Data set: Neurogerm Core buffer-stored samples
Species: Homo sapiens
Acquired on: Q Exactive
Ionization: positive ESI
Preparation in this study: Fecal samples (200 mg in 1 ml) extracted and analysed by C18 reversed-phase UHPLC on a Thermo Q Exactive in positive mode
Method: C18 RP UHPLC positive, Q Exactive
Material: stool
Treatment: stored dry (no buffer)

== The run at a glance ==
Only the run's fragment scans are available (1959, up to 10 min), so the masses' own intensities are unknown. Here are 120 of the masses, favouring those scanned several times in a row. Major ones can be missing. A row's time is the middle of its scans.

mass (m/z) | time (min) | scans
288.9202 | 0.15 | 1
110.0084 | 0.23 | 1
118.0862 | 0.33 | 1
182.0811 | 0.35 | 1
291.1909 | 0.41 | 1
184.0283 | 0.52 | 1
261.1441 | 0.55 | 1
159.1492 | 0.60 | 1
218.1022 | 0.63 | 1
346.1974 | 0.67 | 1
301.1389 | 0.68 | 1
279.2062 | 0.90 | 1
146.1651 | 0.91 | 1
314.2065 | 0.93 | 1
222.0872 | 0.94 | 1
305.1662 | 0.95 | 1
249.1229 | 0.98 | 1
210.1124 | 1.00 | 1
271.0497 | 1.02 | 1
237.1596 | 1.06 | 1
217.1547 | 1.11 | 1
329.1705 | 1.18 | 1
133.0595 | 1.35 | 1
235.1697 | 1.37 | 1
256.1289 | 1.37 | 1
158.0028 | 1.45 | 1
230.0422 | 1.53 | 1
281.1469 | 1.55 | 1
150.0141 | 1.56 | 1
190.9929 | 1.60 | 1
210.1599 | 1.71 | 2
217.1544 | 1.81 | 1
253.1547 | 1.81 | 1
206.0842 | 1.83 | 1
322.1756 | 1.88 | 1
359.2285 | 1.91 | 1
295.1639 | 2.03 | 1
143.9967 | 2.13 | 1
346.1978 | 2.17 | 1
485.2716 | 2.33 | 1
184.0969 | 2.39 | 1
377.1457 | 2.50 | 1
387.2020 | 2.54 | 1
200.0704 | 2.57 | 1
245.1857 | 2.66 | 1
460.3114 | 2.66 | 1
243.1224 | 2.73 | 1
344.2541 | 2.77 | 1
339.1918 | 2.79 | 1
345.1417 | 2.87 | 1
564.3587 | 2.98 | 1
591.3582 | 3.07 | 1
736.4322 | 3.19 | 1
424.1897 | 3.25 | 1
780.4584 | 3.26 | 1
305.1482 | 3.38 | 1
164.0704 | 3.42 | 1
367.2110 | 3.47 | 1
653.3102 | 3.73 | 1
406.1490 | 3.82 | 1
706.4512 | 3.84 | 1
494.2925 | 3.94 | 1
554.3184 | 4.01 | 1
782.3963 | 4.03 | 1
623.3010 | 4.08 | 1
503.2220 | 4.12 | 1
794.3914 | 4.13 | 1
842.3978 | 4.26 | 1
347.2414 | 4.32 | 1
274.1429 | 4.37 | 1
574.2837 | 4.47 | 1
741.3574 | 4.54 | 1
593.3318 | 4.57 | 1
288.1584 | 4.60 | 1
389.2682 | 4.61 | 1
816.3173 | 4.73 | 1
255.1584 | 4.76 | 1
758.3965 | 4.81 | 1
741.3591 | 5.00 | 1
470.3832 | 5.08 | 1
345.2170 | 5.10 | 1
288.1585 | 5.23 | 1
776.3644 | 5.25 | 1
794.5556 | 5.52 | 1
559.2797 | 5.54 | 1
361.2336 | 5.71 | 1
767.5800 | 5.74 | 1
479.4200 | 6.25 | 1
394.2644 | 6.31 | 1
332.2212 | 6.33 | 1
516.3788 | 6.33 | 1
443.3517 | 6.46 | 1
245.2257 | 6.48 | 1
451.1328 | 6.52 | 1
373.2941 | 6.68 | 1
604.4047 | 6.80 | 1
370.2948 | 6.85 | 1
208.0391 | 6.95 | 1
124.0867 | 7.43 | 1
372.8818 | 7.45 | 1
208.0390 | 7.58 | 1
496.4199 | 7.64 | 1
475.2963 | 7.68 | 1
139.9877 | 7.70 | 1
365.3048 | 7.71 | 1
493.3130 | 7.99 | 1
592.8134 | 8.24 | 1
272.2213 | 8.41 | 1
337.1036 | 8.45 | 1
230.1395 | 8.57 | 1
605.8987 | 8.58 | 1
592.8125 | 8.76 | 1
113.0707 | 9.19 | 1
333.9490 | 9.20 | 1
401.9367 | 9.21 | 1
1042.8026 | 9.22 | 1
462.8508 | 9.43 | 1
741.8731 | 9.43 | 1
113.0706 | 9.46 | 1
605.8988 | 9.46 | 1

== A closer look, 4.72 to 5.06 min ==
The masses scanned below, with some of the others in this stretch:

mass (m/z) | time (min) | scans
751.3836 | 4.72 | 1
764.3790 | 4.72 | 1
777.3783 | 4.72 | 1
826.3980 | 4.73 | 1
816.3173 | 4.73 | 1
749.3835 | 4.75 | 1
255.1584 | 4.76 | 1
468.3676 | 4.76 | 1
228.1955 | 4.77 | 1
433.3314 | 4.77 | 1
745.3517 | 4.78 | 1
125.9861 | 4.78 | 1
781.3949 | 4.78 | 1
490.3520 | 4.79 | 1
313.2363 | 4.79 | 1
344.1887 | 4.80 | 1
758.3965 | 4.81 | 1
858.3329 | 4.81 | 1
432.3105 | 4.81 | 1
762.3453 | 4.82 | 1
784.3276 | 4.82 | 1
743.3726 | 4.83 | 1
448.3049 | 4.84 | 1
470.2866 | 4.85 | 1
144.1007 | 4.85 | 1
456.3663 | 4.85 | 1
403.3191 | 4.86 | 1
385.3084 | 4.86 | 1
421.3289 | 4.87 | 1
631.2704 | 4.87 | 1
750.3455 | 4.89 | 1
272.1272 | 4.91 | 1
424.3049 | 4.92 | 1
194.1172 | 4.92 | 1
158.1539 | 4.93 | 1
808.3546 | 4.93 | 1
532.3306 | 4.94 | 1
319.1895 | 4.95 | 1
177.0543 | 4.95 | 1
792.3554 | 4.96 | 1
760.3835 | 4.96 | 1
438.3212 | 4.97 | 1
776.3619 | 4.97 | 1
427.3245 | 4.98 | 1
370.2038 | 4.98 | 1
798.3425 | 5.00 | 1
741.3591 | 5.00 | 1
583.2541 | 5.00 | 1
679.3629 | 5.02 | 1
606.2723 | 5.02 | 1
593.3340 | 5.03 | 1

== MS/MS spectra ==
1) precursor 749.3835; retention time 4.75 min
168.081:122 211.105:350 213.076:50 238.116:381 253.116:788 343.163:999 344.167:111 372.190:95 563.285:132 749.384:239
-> Formula candidates: C38H57N2O13+ 0.12. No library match.

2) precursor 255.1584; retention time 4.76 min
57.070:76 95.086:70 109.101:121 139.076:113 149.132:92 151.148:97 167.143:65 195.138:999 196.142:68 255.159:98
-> Ion formula C14H23O4+; adduct and structure open. Confidence 0.99.
Assigned peaks:
  57.070 C4H9+ (loss of C10H14O4)
  95.086 C7H11+ (loss of C7H12O4)
  109.101 C8H13+ (loss of C6H10O4)
  139.076 C8H11O2+ (loss of C6H12O2)
  149.132 C11H17+ (loss of C3H6O4)
  151.148 C11H19+ (loss of C3H4O4)
  167.143 C11H19O+ (loss of C3H4O3)
  195.138 C12H19O2+ (loss of C2H4O2)
  255.159 C14H23O4+ (precursor)

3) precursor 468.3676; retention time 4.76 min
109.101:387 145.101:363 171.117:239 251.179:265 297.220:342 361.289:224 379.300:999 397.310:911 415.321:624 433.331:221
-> Likely formula C27H46O5 ([M+NH4]+, ion C27H50NO5+). Confidence 0.95. Class: Steroids and steroid derivatives.
Assigned peaks:
  109.101 C8H13+
  145.101 C11H13+
  171.117 C13H15+
  251.179 C19H23+
  379.300 C27H39O+
  397.310 C27H41O2+
  415.321 C27H43O3+ (loss of 2 H2O + NH3)
  433.331 C27H45O4+ (loss of H2O + NH3)

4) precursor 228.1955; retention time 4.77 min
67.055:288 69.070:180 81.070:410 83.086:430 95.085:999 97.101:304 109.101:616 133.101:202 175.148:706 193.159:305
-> Ion formula C13H26NO2+; adduct and structure open. Confidence 1.00. Class: Fatty Acyls.
Assigned peaks:
  67.055 C5H7+ (loss of C8H19NO2)
  69.070 C5H9+ (loss of C8H17NO2)
  81.070 C6H9+ (loss of C7H17NO2)
  83.086 C6H11+ (loss of C7H15NO2)
  95.085 C7H11+ (loss of C6H15NO2)
  97.101 C7H13+ (loss of C6H13NO2)
  109.101 C8H13+ (loss of C5H13NO2)
  133.101 C10H13+
  175.148 C13H19+ (loss of 2 H2O + NH3)
  193.159 C13H21O+ (loss of H2O + NH3)

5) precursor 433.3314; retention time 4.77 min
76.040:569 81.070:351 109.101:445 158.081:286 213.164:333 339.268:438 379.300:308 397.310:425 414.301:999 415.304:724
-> Elutes with scan 3, and the two masses fit one molecule, C27H46O5, as [M+NH4]+ there and [M+H-H2O]+ here. The ion is then C27H45O4+.
Assigned peaks:
  81.070 C6H9+
  109.101 C8H13+
  213.164 C16H21+
  339.268 C24H35O+
  379.300 C27H39O+ (loss of 3 H2O)
  397.310 C27H41O2+ (loss of 2 H2O)

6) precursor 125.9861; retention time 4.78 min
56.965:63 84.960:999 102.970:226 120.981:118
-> Likely calcium adduct ion: CaC3H4NO2+. Confidence 0.65.

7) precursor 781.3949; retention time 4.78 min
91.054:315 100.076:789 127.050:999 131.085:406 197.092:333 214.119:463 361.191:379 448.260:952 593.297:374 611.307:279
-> Small ions: 131.085 C10H11+, 127.050 C5H7N2O2+, 100.076 C5H10NO+, 91.054 C7H7+. Possible markers: 91.054 (benzyl or tropylium). Formula: undetermined. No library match.

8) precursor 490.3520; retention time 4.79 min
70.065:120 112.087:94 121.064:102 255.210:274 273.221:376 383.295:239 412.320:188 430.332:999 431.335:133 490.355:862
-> Ion formula C29H48NO5+; adduct and structure open. Confidence 1.00. Class: Steroids and steroid derivatives.
Assigned peaks:
  70.065 C4H8N+
  121.064 C8H9O+
  255.210 C19H27+
  273.221 C19H29O+
  383.295 C26H39O2+ (loss of C3H9NO3)
  412.320 C27H42NO2+ (loss of C2H6O3)
  430.332 C27H44NO3+ (loss of C2H4O2)
  490.355 C29H48NO5+ (precursor)

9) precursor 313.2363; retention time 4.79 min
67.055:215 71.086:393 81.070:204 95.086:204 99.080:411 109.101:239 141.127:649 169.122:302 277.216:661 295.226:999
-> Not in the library, but it fragments like FA 18:2;O offset by +15.9949 = +O. So [M+H]+ of C18H32O4. Treat the relationship as a lead only.
Assigned peaks:
  67.055 C5H7+
  71.086 C5H11+
  81.070 C6H9+
  95.086 C7H11+
  99.080 C6H11O+
  109.101 C8H13+
  169.122 C10H17O2+ (loss of C8H16O2)
  277.216 C18H29O2+ (loss of 2 H2O)
  295.226 C18H31O3+ (loss of H2O)

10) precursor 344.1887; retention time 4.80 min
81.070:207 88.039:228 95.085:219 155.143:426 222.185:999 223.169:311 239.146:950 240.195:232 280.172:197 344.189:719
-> Likely formula C17H29NO4S ([M+H]+, ion C17H30NO4S+). Confidence 0.78. Class: Carboxylic acids and derivatives.
Assigned peaks:
  81.070 C6H9+
  88.039 C3H6NO2+
  95.085 C7H11+
  155.143 C10H19O+ (loss of C7H11NO3S)
  222.185 C14H24NO+ (loss of C3H6O3S)
  223.169 C14H23O2+ (loss of C3H7NO2S)
  239.146 C14H23OS+ (loss of C3H7NO3)
  240.195 C14H26NO2+ (loss of C3H4O2S)
  280.172 C16H26NOS+ (loss of CH2O2 + H2O)
  344.189 C17H30NO4S+ (precursor)

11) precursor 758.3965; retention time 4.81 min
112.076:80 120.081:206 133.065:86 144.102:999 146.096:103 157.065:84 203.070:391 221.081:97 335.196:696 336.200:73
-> Small ions: 146.096 C10H12N+, 144.102 C7H14NO2+, 120.081 C8H10N+, 112.076 C6H10NO+. Possible markers: 120.081 (phenylalanine immonium). Formula: undetermined. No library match.

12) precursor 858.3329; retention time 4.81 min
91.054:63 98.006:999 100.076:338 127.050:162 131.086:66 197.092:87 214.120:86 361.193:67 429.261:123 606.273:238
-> Small ions: 131.086 C10H11+, 127.050 C5H7N2O2+, 100.076 C5H10NO+, 91.054 C7H7+. Formula: undetermined. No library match.

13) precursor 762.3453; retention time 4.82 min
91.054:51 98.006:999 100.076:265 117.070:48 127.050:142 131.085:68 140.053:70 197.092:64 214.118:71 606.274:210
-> Likely formula C39H51N7O5S2 ([M+H]+, ion C39H52N7O5S2+). Confidence 0.99. Class: Carboxylic acids and derivatives.
Ranked candidates for C39H51N7O5S2 [M+H]+:
  CCc1nc(CN(C)C(=O)NC(CCN2CCOCC2)C(=O)NC(CCC(Cc2ccccc2)NC(=O)OCc2cncs2)Cc2ccccc2)cs1 (in silico) 7%
  CC(C)c1nc(CNC(=O)NC(CCN2CCOCC2)C(=O)NC(CCC(Cc2ccccc2)NC(=O)OCc2cncs2)Cc2ccccc2)cs1 (in silico) 5%
  other 88%
Assigned peaks:
  91.054 C7H7+
  98.006 C4H4NS+
  100.076 C5H10NO+
  117.070 C9H9+
  127.050 C5H7N2O2+
  131.085 C10H11+
  140.053 C7H10NS+
  197.092 C9H13N2O3+
  214.118 C9H16N3O3+

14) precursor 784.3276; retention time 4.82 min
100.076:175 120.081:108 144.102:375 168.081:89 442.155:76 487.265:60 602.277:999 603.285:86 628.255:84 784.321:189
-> Comes out with scan 13, and together they fit one molecule, C39H51N7O5S2, as [M+H]+ there and [M+Na]+ here. [M+Na]+ of C39H51N7O5S2; a weak lead is CC(C)c1nc(CN(C)C(=O)NC(CN2CCOCC2)C(=O)NC(CCC(Cc2ccccc2)NC(=O)OCc2cncs2)Cc2ccccc2)cs1 or something close to it. Confidence 0.51. Class: Carboxylic acids and derivatives. This ion alone may not settle the call.
Assigned peaks:
  100.076 C5H10NO+
  120.081 C8H10N+
  144.102 C7H14NO2+
  784.321 C39H51N7NaO5S2+ (precursor)

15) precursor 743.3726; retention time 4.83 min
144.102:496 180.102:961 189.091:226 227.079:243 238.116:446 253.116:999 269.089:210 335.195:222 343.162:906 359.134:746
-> Small ions: 144.102 C7H14NO2+. Formula: undetermined. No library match.

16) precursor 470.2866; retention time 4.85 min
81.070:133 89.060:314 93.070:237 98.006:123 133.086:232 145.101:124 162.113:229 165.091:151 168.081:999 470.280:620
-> Small ions: 162.113 C7H16NO3+, 145.101 C11H13+, 133.086 C6H13O3+, 93.070 C7H9+, 89.060 C4H9O2+, 81.070 C6H9+. Possible markers: 133.086 (polyethylene glycol unit), 89.060 (polyethylene glycol unit). Formula: undetermined. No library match.

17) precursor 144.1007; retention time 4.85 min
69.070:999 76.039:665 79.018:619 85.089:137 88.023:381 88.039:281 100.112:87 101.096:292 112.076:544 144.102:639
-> Neutral losses: CH4O to 112.076, HNCO to 101.096, C4H8 to 88.039, C5H8 to 76.039. Small ions: 112.076 C6H10NO+, 101.096 C6H13O+, 100.112 C6H14N+, 88.039 C3H6NO2+, 76.039 C2H6NO2+, 69.070 C5H9+. Formula: undetermined. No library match.

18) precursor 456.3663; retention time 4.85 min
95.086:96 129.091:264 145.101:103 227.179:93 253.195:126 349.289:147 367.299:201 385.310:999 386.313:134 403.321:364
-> [M+NH4]+ of C26H46O5; a weak lead is CC(O)C(O)CCC(C)C1CCC2C3C(O)CC4CC(O)CCC4(C)C3CC(O)C12C or something close to it. Confidence 0.52. Class: Steroids and steroid derivatives.
Ranked candidates for C26H46O5 [M+NH4]+:
  CC(O)C(O)CCC(C)C1CCC2C3C(O)CC4CC(O)CCC4(C)C3CC(O)C12C 22%
  CC(CCC(O)CCO)C1CCC2C3C(O)CC4CC(O)CCC4(C)C3CC(O)C12C 13%
  other 65%
Assigned peaks:
  95.086 C7H11+
  129.091 C7H13O2+
  145.101 C11H13+
  227.179 C17H23+
  367.299 C26H39O+
  385.310 C26H41O2+
  403.321 C26H43O3+ (loss of 2 H2O + NH3)

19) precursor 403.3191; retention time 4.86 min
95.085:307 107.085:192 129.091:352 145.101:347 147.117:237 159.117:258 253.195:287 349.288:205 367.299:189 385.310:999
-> Comes out with scan 18, and the two masses fit one molecule, C26H46O5, as [M+NH4]+ there and [M+H-2H2O]+ here. So this ion is probably C26H43O3+.
Assigned peaks:
  95.085 C7H11+
  107.085 C8H11+
  129.091 C7H13O2+
  145.101 C11H13+
  147.117 C11H15+
  159.117 C12H15+
  349.288 C26H37+ (loss of 3 H2O)
  367.299 C26H39O+ (loss of 2 H2O)
  385.310 C26H41O2+ (loss of H2O)

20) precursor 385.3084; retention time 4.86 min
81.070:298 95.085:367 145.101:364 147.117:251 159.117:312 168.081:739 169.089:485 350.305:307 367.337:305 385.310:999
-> Ion formula C26H41O2+; adduct and structure open. Confidence 1.00. Class: Steroids and steroid derivatives.
Assigned peaks:
  81.070 C6H9+
  95.085 C7H11+
  145.101 C11H13+
  147.117 C11H15+
  159.117 C12H15+
  385.310 C26H41O2+ (precursor)

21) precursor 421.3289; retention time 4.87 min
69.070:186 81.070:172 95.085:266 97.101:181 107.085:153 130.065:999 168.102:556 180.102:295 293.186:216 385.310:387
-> Tentative composition C26H45O4+. Some main peaks are unassigned, so the spectrum may be mixed.

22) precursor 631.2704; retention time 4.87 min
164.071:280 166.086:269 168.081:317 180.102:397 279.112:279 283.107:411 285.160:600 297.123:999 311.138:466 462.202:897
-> Formula: undetermined. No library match.

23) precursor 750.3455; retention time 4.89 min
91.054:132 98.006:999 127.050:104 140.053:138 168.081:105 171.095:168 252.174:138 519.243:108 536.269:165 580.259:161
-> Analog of Cobicistat (CC(C)c1nc(CN(C)C(=O)NC(CCN2CCOCC2)C(=O)NC(CCC(Cc2ccccc2)NC(=O)OCc2cncs2)Cc2ccccc2)cs1); mass difference -26.0157, -C2H2. That gives C38H51N7O5S2 ([M+H]+). The formula is firmer than the structure.
Assigned peaks:
  91.054 C7H7+
  98.006 C4H4NS+
  127.050 C5H7N2O2+
  140.053 C7H10NS+
  171.095 C8H15N2S+
  580.259 C30H38N5O5S+ (loss of C8H14N2S)

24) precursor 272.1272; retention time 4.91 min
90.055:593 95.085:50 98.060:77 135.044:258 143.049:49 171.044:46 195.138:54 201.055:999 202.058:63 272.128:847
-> [M+H]+ of C16H17NO3, probably Piperyline, O=C(C=CC=Cc1ccc2c(c1)OCO2)N1CCCC1. Confidence 0.82. Class: Benzodioxoles.
Ranked candidates for C16H17NO3 [M+H]+:
  Piperyline, O=C(C=CC=Cc1ccc2c(c1)OCO2)N1CCCC1 82%
  other 18%
Assigned peaks:
  90.055 C3H8NO2+ (loss of C13H10O)
  95.085 C7H11+ (loss of C9H7NO3)
  98.060 C5H8NO+ (*C(=O)N1CCCC1)
  135.044 C8H7O2+ (loss of C8H11NO)
  143.049 C10H7O+ (loss of C6H11NO2)
  171.044 C11H7O2+ (loss of C5H11NO)
  201.055 C12H9O3+ (*C(=O)C=CC=Cc1ccc2c(c1)OCO2)
  272.128 C16H18NO3+ (precursor)

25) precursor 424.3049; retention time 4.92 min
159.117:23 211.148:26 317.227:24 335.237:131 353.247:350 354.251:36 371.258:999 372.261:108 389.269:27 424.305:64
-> Likely 3-Dehydrocholic acid, CC(CCC(=O)O)C1CCC2C3C(O)CC4CC(=O)CCC4(C)C3CC(O)C12C or a close isomer (C24H38O5, [M+NH4]+). Confidence 0.88. Class: Steroids and steroid derivatives.
Ranked candidates for C24H38O5 [M+NH4]+:
  3-Dehydrocholic acid, CC(CCC(=O)O)C1CCC2C3C(O)CC4CC(=O)CCC4(C)C3CC(O)C12C 39%
  other 61%
Assigned peaks:
  335.237 C24H31O+
  353.247 C24H33O2+
  371.258 C24H35O3+ (loss of 2 H2O + NH3)
  424.305 C24H42NO5+ (precursor)

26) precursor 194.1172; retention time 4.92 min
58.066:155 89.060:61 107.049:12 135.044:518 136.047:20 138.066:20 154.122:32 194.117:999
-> Tentatively (4-carboxyphenyl)methyl-trimethylazanium, C[N+](C)(C)Cc1ccc(C(=O)O)cc1 (C11H16NO2, [M]+). Confidence 0.56.
Ranked candidates for C11H16NO2 [M]+:
  (4-carboxyphenyl)methyl-trimethylazanium, C[N+](C)(C)Cc1ccc(C(=O)O)cc1 56%
  (3-carboxyphenyl)methyl-trimethylazanium, C[N+](C)(C)Cc1cccc(C(=O)O)c1 6%
  other 38%
Assigned peaks:
  58.066 C3H8N+ (loss of C8H8O2)
  135.044 C8H7O2+ (loss of C3H9N)
  194.117 C11H16NO2+ (precursor)

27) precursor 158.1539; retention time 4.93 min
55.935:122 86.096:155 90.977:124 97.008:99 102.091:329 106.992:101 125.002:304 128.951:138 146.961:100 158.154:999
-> Likely formula C9H19NO ([M+H]+, ion C9H20NO+).

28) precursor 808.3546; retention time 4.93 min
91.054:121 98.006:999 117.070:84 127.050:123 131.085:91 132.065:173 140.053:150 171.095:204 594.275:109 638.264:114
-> Level 3: related to the [M+H]+ ion of Cobicistat, CC(C)c1nc(CN(C)C(=O)NC(CCN2CCOCC2)C(=O)NC(CCC(Cc2ccccc2)NC(=O)OCc2cncs2)Cc2ccccc2)cs1, with +O2 (+31.9898 Da). Formula C40H53N7O7S2, [M+H]+. Treat the relationship as a lead only.
Assigned peaks:
  91.054 C7H7+
  98.006 C4H4NS+
  117.070 C9H9+
  127.050 C5H7N2O2+
  131.085 C10H11+
  132.065 C5H10NO3+
  140.053 C7H10NS+
  171.095 C8H15N2S+
  638.264 C32H40N5O7S+ (loss of C8H14N2S)

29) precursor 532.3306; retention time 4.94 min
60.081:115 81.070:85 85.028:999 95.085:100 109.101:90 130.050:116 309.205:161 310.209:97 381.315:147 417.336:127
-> Tentative composition C27H50NO7S+. This scan alone may not settle the call. Confidence 0.71.
Ranked candidates for C27H46O7S [M+NH4]+:
  eurysterol A sulfonic acid, CC(C)CCCC(C)C1CCC2C1(C)CCC1C23CC(O)C2(O)CC(OS(=O)(=O)O)CCC12CO3 12%
  CC(CCC(=O)CCCS(=O)(=O)O)C1CCC2C3C(O)CC4CC(O)CCC4(C)C3CC(O)C12C 4%
  other 84%
Assigned peaks:
  81.070 C6H9+
  85.028 C4H5O2+
  95.085 C7H11+
  109.101 C8H13+
  309.205 C18H29O4+

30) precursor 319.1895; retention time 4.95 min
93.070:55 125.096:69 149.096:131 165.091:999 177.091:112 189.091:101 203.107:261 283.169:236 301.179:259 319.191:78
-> Ion formula C19H27O4+; adduct and structure open. Confidence 1.00.
Assigned peaks:
  93.070 C7H9+
  125.096 C8H13O+ (loss of C11H14O3)
  149.096 C10H13O+ (loss of C9H14O3)
  165.091 C10H13O2+ (loss of C9H14O2)
  177.091 C11H13O2+ (loss of C8H14O2)
  189.091 C12H13O2+ (loss of C7H14O2)
  203.107 C13H15O2+ (loss of C6H12O2)
  283.169 C19H23O2+ (loss of 2 H2O)
  301.179 C19H25O3+ (loss of H2O)
  319.191 C19H27O4+ (precursor)

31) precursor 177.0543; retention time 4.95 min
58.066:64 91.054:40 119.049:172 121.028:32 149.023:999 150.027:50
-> Ion formula C10H9O3+; adduct and structure open. Confidence 0.96.
Assigned peaks:
  119.049 C8H7O+ (loss of C2H2O2)
  149.023 C8H5O3+ (loss of C2H4)

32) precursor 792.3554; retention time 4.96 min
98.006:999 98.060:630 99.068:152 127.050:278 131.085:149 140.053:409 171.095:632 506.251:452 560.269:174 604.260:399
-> Likely formula C40H53N7O6S2 ([M+H]+, ion C40H54N7O6S2+). Confidence 0.78. Class: Carboxylic acids and derivatives.
Ranked candidates for C40H53N7O6S2 [M+H]+:
  CC(C)c1nc(CN(C)C(=O)NC(CCN2CCOCC2)C(=O)NC(Cc2ccccc2)CC(O)C(Cc2ccccc2)NC(=O)OCc2cncs2)cs1 (in silico) 4%
  CC(C)c1nc(CN(C)C(=O)NC(CCN2CCOCC2)C(=O)NC(CCC(Cc2cccc(O)c2)NC(=O)OCc2cncs2)Cc2ccccc2)cs1 (in silico) 3%
  CC(C)c1nc(CN(C)C(=O)NC(CCN2CCOCC2)C(=O)NC(CCC(Cc2ccccc2)NC(=O)OCc2cncs2)Cc2ccccc2O)cs1 (in silico) 3%
  other 90%
Assigned peaks:
  98.006 C4H4NS+
  98.060 C5H8NO+
  127.050 C5H7N2O2+
  131.085 C10H11+
  140.053 C7H10NS+
  171.095 C8H15N2S+

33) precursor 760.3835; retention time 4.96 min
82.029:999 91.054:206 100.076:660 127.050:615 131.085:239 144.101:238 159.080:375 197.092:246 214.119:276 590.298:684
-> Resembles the [M+H]+ spectrum of Cobicistat (CC(C)c1nc(CN(C)C(=O)NC(CCN2CCOCC2)C(=O)NC(CCC(Cc2ccccc2)NC(=O)OCc2cncs2)Cc2ccccc2)cs1, m/z 776.3622); the precursor differs by +O -S. Formula C40H53N7O6S, [M+H]+. Treat the relationship as a lead only.
Assigned peaks:
  82.029 C4H4NO+
  91.054 C7H7+
  100.076 C5H10NO+
  127.050 C5H7N2O2+
  131.085 C10H11+
  197.092 C9H13N2O3+
  214.119 C9H16N3O3+

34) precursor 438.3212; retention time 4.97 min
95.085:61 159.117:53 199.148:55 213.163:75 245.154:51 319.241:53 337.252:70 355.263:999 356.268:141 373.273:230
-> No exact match. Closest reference: Cygnocholic acid, CC(CCC(=O)O)C1CC(O)C2C3C(O)CC4CC(O)CCC4(C)C3CCC12C ([M+H]+ 409.2949), shifted by +29.0265 (+CH3N). Likely C25H43NO5, observed as [M+H]+. The scaffold is a hypothesis.
Assigned peaks:
  95.085 C7H11+
  159.117 C12H15+
  199.148 C15H19+
  213.163 C16H21+
  319.241 C24H31+
  337.252 C24H33O+
  355.263 C24H35O2+
  373.273 C24H37O3+

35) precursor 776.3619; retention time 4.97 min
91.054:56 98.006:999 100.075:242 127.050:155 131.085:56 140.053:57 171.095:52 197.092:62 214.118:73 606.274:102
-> Neutral formula C40H53N7O5S2 ([M+H]+); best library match Cobicistat, SMILES c1ccccc1CC(CCC(Cc1ccccc1)NC(=O)C(CCN1CCOCC1)NC(=O)N(C)Cc1csc(C(C)C)n1)NC(=O)OCc1cncs1. Compound class: Organic acids and derivatives > Carboxylic acids and derivatives.
Assigned peaks:
  91.054 C7H7+ benzyl/tropylium
  98.006 C4H4NS+ (*Cc1cncs1)
  100.075 C5H10NO+ methylene-morpholinium
  127.050 C5H7N2O2+
  131.085 C10H11+
  140.053 C7H10NS+ (*Cc1csc(C(C)C)n1)
  171.095 C8H15N2S+ (*N(C)Cc1csc(C(C)C)n1)
  197.092 C9H13N2O3+
  214.118 C9H16N3O3+
  606.274 C32H40N5O5S+ (loss of C8H14N2S)

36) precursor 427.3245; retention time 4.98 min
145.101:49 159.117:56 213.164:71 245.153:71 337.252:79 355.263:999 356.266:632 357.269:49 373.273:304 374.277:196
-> Likely formula C24H40O5 ([M+NH4]+, ion C24H44NO5+). Confidence 0.87. Class: Steroids and steroid derivatives. What was isolated is the M+1 isotope of that ion.

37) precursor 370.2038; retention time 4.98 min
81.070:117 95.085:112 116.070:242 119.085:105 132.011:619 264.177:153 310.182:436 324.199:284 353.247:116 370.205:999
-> Likely formula C19H31NO4S ([M+H]+, ion C19H32NO4S+). Confidence 0.88. Class: Carboxylic acids and derivatives.
Assigned peaks:
  81.070 C6H9+
  95.085 C7H11+
  116.070 C5H10NO2+
  119.085 C9H11+
  132.011 C4H6NO2S+
  264.177 C16H26NS+ (loss of C3H6O4)
  310.182 C17H28NO2S+ (loss of C2H4O2)
  324.199 C18H30NO2S+ (loss of CH2O2)
  370.205 C19H32NO4S+ (precursor)

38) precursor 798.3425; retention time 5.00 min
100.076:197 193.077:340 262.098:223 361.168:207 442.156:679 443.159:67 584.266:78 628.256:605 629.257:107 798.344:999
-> Comes out with scan 35, and together they fit one molecule, C40H53N7O5S2, as [M+H]+ there and [M+Na]+ here. That would make the ion C40H53N7NaO5S2+.
Ranked candidates for C40H53N7O5S2 [M+Na]+:
  Cobicistat, CC(C)c1nc(CN(C)C(=O)NC(CCN2CCOCC2)C(=O)NC(CCC(Cc2ccccc2)NC(=O)OCc2cncs2)Cc2ccccc2)cs1 26%
  other 74%
Assigned peaks:
  100.076 C5H10NO+
  798.344 C40H53N7NaO5S2+ (precursor)

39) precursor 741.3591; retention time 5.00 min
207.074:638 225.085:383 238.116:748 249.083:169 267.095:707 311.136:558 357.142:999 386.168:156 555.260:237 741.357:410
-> Formula candidates: C39H53N2O12+ 0.43. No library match.

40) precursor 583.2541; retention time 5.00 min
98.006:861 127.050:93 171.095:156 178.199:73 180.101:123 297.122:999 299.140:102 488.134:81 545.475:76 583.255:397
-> Tentative composition C33H35N4O6+. Confidence 0.70.
Assigned peaks:
  127.050 C5H7N2O2+
  180.101 C10H14NO2+
  297.122 C17H17N2O3+
  299.140 C17H19N2O3+
  583.255 C33H35N4O6+ (precursor)

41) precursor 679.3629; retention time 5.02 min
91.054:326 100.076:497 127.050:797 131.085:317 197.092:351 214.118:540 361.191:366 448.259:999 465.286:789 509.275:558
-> Likely formula C36H50N6O5S ([M+H]+, ion C36H51N6O5S+). Confidence 0.94.
Ranked candidates for C36H50N6O5S [M+H]+:
  CC(C)c1nc(CN(C)C(=O)NC(CCN2CCOCC2)C(=O)NC(CCC(Cc2ccccc2)NC(=O)O)Cc2ccccc2)cs1 45%
  other 55%
Assigned peaks:
  91.054 C7H7+
  100.076 C5H10NO+
  127.050 C5H7N2O2+
  131.085 C10H11+
  197.092 C9H13N2O3+
  214.118 C9H16N3O3+
  509.275 C28H37N4O5+ (loss of C8H14N2S)

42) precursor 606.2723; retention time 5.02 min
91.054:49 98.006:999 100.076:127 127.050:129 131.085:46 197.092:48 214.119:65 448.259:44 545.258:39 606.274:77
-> Small ions: 127.050 C5H7N2O2+, 100.076 C5H10NO+. Formula: undetermined. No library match.

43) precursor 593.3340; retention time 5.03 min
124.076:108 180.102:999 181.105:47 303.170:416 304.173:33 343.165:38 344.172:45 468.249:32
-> [M+H]+ of C33H44N4O6, probably Urobilinogen, CCC1=C(C)C(Cc2[nH]c(Cc3[nH]c(CC4NC(=O)C(C)=C4CC)c(C)c3CCC(=O)O)c(CCC(=O)O)c2C)NC1=O. Confidence 0.70. Class: Tetrapyrroles and derivatives.
Ranked candidates for C33H44N4O6 [M+H]+:
  Urobilinogen, CCC1=C(C)C(Cc2[nH]c(Cc3[nH]c(CC4NC(=O)C(C)=C4CC)c(C)c3CCC(=O)O)c(CCC(=O)O)c2C)NC1=O 70%
  CCC1=C(C)C(Cc2[nH]c(Cc3[nH]c(CC4NC(=O)C(CC)=C4C)c(C)c3CCC(=O)O)c(CCC(=O)O)c2C)NC1=O 6%
  other 24%
Assigned peaks:
  124.076 C7H10NO+
  180.102 C10H14NO2+
  303.170 C17H23N2O3+

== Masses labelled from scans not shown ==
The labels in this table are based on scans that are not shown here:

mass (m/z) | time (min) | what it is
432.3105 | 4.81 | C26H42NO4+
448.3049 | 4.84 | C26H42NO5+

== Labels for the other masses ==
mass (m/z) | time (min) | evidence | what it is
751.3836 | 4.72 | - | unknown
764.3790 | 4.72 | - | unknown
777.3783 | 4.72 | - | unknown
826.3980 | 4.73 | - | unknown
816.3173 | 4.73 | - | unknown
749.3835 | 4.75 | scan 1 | unknown
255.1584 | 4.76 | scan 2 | C14H23O4+
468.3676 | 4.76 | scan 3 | probably C27H46O5 [M+NH4]+
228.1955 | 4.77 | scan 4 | C13H26NO2+
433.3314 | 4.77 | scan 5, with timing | probably [M+H-H2O]+ of the molecule that gives 468.3676 (C27H46O5)
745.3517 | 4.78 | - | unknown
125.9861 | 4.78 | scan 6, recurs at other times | probably a calcium adduct ion (perhaps background, or a peak's tail)
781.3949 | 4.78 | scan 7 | unknown
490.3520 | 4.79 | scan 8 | C29H48NO5+
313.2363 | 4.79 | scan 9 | probably C18H32O4 [M+H]+
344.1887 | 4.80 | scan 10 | probably C17H29NO4S [M+H]+
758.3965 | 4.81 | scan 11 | unknown
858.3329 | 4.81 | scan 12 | unknown
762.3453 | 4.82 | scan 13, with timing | probably [M+H]+ of the molecule that gives 784.3276 (C39H51N7O5S2)
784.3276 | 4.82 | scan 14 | tentatively CC(C)c1nc(CN(C)C(=O)NC(CN2CCOCC2)C(=O)NC(CCC(Cc2ccccc2)NC(=O)OCc2cncs2)Cc2ccccc2)cs1 or an isomer, C39H51N7O5S2 [M+Na]+
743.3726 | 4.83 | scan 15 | unknown
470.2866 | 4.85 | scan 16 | unknown
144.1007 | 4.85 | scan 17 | unknown
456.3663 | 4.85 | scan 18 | tentatively CC(O)C(O)CCC(C)C1CCC2C3C(O)CC4CC(O)CCC4(C)C3CC(O)C12C or an isomer, C26H46O5 [M+NH4]+
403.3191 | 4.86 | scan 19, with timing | probably [M+H-2H2O]+ of the molecule that gives 456.3663 (C26H46O5)
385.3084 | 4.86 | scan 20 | C26H41O2+
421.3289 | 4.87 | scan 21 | tentatively C26H45O4+ (the spectrum may be mixed)
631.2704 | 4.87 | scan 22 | unknown
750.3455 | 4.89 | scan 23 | probably C38H51N7O5S2 [M+H]+
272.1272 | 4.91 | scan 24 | likely Piperyline, C16H17NO3 [M+H]+
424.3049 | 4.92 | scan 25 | likely 3-Dehydrocholic acid or an isomer, C24H38O5 [M+NH4]+
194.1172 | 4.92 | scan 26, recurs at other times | tentatively (4-carboxyphenyl)methyl-trimethylazanium, C11H16NO2 [M]+, usually a lab contaminant (perhaps background, or a peak's tail)
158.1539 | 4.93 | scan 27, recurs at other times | probably C9H19NO [M+H]+ (perhaps background, or a peak's tail)
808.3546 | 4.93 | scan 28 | probably C40H53N7O7S2 [M+H]+
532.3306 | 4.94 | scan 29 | tentatively C27H50NO7S+
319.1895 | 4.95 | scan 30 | C19H27O4+
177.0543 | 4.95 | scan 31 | C10H9O3+
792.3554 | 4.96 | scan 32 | probably C40H53N7O6S2 [M+H]+
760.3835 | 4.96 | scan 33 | probably C40H53N7O6S [M+H]+
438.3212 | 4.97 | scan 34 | probably C25H43NO5 [M+H]+
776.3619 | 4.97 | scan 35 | putatively Cobicistat, C40H53N7O5S2 [M+H]+
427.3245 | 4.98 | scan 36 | perhaps an isotope peak of C24H44NO5+
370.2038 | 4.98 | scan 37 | probably C19H31NO4S [M+H]+
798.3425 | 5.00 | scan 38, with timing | probably [M+Na]+ of the molecule that gives 776.3619 (putatively Cobicistat)
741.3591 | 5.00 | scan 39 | unknown
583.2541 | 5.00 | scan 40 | tentatively C33H35N4O6+
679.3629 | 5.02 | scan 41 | probably C36H50N6O5S [M+H]+
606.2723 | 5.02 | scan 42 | unknown
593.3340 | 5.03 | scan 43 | likely Urobilinogen, C33H44N4O6 [M+H]+

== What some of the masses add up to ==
- At 4.76 min, 2 masses probably come from one molecule, C27H46O5: 468.3676 [M+NH4]+ and 433.3314 [M+H-H2O]+.
- At 4.82 min, 2 masses probably come from one molecule, tentatively CC(C)c1nc(CN(C)C(=O)NC(CN2CCOCC2)C(=O)NC(CCC(Cc2ccccc2)NC(=O)OCc2cncs2)Cc2ccccc2)cs1 or an isomer (C39H51N7O5S2): 784.3276 [M+Na]+ and 762.3453 [M+H]+.
- At 4.85 min, 2 masses probably come from one molecule, tentatively CC(O)C(O)CCC(C)C1CCC2C3C(O)CC4CC(O)CCC4(C)C3CC(O)C12C or an isomer (C26H46O5): 456.3663 [M+NH4]+ and 403.3191 [M+H-2H2O]+.
- At 4.97 min, 2 masses probably come from one molecule, putatively Cobicistat (C40H53N7O5S2): 776.3619 [M+H]+ and 798.3425 [M+Na]+.